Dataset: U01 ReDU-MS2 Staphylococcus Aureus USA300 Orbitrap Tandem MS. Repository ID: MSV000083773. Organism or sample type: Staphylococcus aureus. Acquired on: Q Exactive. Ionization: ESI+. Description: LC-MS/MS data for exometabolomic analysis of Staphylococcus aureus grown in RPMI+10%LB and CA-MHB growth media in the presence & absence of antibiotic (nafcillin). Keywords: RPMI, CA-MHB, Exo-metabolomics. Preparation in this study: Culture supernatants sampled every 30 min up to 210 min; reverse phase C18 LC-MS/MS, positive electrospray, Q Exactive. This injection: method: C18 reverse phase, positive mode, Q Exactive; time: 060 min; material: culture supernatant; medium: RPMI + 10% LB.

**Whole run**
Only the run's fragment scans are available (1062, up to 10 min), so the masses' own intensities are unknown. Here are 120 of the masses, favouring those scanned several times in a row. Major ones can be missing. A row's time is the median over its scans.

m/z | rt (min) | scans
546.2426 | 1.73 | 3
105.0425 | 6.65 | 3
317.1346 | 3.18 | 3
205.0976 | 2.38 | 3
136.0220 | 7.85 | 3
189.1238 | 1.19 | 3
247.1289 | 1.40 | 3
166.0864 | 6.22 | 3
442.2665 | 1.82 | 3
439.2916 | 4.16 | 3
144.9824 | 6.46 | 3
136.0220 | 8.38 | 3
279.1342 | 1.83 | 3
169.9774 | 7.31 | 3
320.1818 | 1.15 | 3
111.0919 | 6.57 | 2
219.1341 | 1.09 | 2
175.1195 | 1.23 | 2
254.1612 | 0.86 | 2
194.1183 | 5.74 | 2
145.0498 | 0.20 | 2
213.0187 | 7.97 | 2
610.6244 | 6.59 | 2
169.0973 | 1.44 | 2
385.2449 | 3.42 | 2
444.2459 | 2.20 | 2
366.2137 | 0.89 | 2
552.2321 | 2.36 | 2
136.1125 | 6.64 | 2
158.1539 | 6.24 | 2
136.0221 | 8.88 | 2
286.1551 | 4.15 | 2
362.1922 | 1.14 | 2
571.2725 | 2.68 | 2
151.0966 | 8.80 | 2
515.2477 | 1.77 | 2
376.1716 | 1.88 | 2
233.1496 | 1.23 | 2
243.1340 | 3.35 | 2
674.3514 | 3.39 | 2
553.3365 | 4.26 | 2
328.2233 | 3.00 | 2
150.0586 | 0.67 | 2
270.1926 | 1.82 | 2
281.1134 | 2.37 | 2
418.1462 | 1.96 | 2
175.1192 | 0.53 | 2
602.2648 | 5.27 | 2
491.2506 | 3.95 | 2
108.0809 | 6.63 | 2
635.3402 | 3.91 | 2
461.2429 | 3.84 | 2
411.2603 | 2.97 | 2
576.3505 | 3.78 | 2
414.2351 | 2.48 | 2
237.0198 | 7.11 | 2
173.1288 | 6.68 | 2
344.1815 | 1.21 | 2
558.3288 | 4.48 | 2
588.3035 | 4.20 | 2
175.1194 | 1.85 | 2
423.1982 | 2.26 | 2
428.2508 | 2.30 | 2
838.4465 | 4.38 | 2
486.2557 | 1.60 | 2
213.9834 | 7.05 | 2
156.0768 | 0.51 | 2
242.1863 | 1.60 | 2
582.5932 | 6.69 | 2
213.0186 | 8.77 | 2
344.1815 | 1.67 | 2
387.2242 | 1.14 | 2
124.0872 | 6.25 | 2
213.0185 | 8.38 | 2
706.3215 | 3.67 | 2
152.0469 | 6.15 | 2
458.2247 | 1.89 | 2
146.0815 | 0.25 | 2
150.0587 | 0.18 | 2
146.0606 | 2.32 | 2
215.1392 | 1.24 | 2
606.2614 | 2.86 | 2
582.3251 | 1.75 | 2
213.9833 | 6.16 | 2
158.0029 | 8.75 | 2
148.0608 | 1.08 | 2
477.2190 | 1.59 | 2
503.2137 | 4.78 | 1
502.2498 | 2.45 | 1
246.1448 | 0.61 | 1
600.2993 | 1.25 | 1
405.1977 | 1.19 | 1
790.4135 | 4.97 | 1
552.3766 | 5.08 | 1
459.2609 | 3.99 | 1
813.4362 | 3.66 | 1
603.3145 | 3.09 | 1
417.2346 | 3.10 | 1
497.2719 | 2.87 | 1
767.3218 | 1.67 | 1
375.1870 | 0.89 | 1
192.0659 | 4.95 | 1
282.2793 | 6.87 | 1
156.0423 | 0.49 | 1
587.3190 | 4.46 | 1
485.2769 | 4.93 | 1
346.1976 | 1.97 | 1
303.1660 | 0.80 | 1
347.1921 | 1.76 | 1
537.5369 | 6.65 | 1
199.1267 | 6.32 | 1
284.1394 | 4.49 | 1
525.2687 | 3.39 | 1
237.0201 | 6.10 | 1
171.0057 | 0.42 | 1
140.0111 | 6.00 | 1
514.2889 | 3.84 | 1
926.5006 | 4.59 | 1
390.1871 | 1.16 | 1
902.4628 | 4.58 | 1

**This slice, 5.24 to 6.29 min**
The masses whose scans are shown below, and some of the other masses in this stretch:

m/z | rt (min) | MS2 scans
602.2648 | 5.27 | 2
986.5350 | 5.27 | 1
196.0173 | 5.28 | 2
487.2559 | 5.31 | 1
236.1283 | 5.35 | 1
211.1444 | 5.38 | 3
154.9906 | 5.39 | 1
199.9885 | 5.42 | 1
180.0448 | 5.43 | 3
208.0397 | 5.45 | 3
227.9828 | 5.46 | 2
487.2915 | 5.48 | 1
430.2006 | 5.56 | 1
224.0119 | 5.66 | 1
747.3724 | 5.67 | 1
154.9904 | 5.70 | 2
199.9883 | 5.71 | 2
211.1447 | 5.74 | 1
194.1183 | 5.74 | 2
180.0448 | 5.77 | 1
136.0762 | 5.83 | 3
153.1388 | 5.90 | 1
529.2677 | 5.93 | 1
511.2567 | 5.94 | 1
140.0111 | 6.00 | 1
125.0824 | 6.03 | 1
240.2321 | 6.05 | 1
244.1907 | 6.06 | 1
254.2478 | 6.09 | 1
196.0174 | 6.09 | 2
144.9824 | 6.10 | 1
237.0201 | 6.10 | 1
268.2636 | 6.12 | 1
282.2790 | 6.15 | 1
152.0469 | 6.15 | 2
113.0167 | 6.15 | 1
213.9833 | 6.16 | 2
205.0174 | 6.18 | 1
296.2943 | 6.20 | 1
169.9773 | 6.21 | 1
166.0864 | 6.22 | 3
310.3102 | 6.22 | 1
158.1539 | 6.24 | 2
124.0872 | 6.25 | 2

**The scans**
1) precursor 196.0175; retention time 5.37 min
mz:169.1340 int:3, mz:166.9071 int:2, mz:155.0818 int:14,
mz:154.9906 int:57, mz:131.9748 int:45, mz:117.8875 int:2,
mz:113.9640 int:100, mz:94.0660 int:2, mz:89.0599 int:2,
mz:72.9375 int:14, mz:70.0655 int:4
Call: Likely inorganic or metal-containing ion.

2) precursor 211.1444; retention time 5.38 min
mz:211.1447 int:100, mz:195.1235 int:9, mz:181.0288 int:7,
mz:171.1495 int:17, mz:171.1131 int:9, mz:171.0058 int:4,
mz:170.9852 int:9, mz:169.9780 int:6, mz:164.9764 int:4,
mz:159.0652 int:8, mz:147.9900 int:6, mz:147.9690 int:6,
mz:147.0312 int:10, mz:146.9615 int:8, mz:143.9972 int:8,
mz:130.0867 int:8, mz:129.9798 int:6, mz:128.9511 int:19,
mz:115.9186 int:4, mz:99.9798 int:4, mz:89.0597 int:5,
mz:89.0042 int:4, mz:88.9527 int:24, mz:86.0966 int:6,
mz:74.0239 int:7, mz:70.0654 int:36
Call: Ion C11H19N2O2+, likely [M+H]+ of C11H18N2O2; structure open.

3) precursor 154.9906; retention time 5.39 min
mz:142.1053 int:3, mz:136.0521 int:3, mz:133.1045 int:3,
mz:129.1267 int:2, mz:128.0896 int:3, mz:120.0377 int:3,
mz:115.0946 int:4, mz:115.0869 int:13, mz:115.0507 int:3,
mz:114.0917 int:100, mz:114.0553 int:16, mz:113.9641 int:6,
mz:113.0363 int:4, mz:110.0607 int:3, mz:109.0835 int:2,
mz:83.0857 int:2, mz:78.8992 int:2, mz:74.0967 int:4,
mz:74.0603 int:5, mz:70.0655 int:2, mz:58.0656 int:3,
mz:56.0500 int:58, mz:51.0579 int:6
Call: No formula scored well. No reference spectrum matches.

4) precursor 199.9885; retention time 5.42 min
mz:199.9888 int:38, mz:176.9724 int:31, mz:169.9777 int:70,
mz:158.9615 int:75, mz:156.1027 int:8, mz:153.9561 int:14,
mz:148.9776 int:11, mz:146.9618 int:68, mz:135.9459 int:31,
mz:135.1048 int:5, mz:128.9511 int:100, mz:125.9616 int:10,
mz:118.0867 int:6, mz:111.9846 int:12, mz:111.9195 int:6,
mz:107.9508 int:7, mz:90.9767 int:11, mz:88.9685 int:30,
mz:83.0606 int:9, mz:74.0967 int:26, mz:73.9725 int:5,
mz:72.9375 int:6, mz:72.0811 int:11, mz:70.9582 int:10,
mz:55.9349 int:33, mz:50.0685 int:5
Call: Likely inorganic or metal-containing ion.

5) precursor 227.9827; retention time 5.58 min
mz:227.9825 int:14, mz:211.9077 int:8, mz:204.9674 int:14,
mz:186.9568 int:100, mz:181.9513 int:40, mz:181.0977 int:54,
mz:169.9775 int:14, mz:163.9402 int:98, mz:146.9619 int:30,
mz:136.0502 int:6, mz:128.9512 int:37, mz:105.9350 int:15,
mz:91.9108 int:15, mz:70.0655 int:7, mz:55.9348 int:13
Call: Likely inorganic or metal-containing ion.

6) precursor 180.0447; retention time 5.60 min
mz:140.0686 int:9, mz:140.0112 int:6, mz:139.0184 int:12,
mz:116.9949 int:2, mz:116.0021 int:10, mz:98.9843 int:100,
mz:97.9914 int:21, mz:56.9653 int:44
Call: Probably not a sample metabolite as such: calcium adduct ion, CaC6H10N3O+.

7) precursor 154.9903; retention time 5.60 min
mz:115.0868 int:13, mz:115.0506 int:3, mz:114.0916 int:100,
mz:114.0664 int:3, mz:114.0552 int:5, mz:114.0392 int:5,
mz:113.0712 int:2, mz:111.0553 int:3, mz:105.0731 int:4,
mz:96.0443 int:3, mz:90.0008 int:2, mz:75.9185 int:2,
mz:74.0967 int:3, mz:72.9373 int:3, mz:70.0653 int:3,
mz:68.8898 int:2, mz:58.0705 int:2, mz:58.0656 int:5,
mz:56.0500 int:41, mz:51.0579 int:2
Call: No formula scored well. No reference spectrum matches.

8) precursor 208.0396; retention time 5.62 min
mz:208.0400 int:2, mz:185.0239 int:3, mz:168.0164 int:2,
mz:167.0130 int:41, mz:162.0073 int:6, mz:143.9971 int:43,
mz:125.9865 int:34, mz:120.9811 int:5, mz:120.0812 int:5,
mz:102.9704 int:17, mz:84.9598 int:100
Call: Probably not a sample metabolite as such: calcium adduct ion, CaC7H10N3O2+.

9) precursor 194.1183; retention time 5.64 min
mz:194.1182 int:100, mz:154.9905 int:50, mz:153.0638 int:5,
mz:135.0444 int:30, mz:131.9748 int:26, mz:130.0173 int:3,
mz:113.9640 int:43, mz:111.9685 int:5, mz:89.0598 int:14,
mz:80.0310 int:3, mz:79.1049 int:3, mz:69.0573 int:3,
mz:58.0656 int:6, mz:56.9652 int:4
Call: Ion C11H16NO2+, likely [M+H]+ of C11H15NO2; structure open.

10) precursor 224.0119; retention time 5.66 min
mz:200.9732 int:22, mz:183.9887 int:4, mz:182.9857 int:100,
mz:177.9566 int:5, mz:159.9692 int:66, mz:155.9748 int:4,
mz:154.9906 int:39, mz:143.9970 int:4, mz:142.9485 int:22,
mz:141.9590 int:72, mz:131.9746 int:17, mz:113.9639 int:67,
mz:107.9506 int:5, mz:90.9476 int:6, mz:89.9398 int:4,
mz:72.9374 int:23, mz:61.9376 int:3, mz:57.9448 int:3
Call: Likely inorganic or metal-containing ion.

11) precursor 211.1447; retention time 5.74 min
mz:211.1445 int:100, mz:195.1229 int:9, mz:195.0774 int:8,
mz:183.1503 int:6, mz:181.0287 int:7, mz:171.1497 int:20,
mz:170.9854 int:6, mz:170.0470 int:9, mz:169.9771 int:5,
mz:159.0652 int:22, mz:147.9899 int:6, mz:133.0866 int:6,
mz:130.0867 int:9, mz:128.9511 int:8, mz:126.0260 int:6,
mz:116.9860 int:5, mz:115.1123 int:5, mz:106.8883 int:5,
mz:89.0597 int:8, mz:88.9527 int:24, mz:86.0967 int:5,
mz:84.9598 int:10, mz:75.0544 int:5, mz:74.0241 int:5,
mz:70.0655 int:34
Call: Ion formula C11H19N2O2+; adduct and structure open.

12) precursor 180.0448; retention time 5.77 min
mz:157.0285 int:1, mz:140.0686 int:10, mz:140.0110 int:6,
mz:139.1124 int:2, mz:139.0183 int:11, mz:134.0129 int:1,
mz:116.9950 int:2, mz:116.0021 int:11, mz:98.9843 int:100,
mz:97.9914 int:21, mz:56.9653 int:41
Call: Probably not a sample metabolite as such: calcium adduct ion, CaC6H10N3O+.

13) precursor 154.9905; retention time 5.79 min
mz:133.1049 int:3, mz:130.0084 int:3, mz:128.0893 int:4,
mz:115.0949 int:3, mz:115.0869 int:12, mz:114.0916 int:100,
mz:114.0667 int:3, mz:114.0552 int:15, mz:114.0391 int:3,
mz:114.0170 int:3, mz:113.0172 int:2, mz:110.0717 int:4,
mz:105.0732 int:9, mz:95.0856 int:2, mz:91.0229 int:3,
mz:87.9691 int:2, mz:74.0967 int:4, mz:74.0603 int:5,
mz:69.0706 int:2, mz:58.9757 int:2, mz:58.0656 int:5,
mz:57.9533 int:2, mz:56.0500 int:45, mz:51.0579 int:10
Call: No formula scored well. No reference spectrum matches.

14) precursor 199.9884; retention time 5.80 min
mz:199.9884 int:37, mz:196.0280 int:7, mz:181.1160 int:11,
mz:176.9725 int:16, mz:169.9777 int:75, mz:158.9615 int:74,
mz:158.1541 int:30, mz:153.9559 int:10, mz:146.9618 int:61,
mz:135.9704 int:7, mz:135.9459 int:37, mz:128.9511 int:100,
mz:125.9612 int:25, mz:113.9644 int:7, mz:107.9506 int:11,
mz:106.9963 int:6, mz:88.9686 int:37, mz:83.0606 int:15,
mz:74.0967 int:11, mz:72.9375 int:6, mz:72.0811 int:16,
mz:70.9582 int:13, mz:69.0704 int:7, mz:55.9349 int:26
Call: Probably not a sample metabolite as such: iron adduct ion, FeC5H8N2O3+.

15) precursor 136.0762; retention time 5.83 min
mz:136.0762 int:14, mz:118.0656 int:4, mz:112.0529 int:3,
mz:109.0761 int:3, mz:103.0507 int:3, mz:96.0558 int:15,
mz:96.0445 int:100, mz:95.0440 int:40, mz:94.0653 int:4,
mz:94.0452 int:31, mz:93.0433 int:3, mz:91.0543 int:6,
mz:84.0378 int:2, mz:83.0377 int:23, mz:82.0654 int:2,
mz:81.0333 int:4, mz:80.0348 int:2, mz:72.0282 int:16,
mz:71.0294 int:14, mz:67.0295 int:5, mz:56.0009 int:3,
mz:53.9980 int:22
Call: Ion formula C8H10NO+; adduct and structure open.

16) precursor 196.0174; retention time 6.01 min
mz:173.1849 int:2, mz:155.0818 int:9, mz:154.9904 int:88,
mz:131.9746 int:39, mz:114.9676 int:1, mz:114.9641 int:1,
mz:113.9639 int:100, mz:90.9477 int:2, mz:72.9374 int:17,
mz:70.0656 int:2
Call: Likely inorganic or metal-containing ion.

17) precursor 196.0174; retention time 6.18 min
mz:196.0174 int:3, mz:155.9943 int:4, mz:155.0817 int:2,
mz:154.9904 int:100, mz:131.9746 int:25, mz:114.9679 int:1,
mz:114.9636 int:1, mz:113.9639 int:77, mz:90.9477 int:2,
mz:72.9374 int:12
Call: Likely inorganic or metal-containing ion.

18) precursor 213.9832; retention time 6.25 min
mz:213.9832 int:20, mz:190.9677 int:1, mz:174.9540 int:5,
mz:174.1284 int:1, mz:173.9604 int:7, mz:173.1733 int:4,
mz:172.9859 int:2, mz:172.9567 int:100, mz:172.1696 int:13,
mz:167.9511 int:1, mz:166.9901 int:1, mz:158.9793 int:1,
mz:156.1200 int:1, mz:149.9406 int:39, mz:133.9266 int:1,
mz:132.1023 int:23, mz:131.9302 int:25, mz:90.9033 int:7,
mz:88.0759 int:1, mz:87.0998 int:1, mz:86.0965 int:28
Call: Likely inorganic or metal-containing ion.

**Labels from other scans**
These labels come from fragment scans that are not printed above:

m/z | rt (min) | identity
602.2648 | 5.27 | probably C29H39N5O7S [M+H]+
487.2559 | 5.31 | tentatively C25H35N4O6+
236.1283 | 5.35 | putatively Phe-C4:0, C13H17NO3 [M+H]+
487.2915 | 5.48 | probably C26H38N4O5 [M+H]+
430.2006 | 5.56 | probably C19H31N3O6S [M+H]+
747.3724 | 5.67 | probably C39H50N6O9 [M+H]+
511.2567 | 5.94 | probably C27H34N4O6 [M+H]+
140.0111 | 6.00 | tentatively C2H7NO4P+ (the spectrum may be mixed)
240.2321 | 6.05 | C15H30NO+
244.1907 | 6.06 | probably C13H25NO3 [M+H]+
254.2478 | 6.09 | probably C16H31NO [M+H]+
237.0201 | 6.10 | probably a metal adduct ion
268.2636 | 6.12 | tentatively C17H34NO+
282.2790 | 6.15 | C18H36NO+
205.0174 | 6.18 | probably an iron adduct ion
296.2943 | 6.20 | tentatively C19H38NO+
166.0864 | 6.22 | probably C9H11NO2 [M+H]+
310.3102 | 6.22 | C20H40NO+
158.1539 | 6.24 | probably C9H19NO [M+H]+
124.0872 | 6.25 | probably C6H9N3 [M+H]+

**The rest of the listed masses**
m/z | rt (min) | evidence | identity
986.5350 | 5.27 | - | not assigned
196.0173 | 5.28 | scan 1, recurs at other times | probably an inorganic or metal-containing ion (perhaps background, or a peak's tail)
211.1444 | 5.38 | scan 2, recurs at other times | probably C11H18N2O2 [M+H]+ (perhaps background, or a peak's tail)
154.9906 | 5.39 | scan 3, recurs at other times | not assigned (perhaps background, or a peak's tail)
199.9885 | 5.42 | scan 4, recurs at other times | probably an inorganic or metal-containing ion (perhaps background, or a peak's tail)
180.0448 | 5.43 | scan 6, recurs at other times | probably a calcium adduct ion (perhaps background, or a peak's tail)
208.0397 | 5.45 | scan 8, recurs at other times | probably a calcium adduct ion (perhaps background, or a peak's tail)
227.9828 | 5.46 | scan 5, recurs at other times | probably an inorganic or metal-containing ion (perhaps background, or a peak's tail)
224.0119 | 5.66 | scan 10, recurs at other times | probably an inorganic or metal-containing ion (perhaps background, or a peak's tail)
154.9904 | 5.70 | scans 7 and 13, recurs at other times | not assigned (perhaps background, or a peak's tail)
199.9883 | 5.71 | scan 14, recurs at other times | probably an iron adduct ion (perhaps background, or a peak's tail)
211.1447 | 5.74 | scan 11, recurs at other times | probably C11H19N2O2+ (perhaps background, or a peak's tail)
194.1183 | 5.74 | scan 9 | probably C11H15NO2 [M+H]+
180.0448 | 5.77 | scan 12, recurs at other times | probably a calcium adduct ion (perhaps background, or a peak's tail)
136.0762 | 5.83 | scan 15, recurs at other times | probably C8H10NO+ (perhaps background, or a peak's tail)
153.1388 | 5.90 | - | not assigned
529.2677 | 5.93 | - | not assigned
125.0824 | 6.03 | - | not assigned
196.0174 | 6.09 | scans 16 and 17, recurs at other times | probably an inorganic or metal-containing ion (perhaps background, or a peak's tail)
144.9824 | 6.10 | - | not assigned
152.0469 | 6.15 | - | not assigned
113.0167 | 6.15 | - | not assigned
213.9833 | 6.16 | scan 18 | probably an inorganic or metal-containing ion
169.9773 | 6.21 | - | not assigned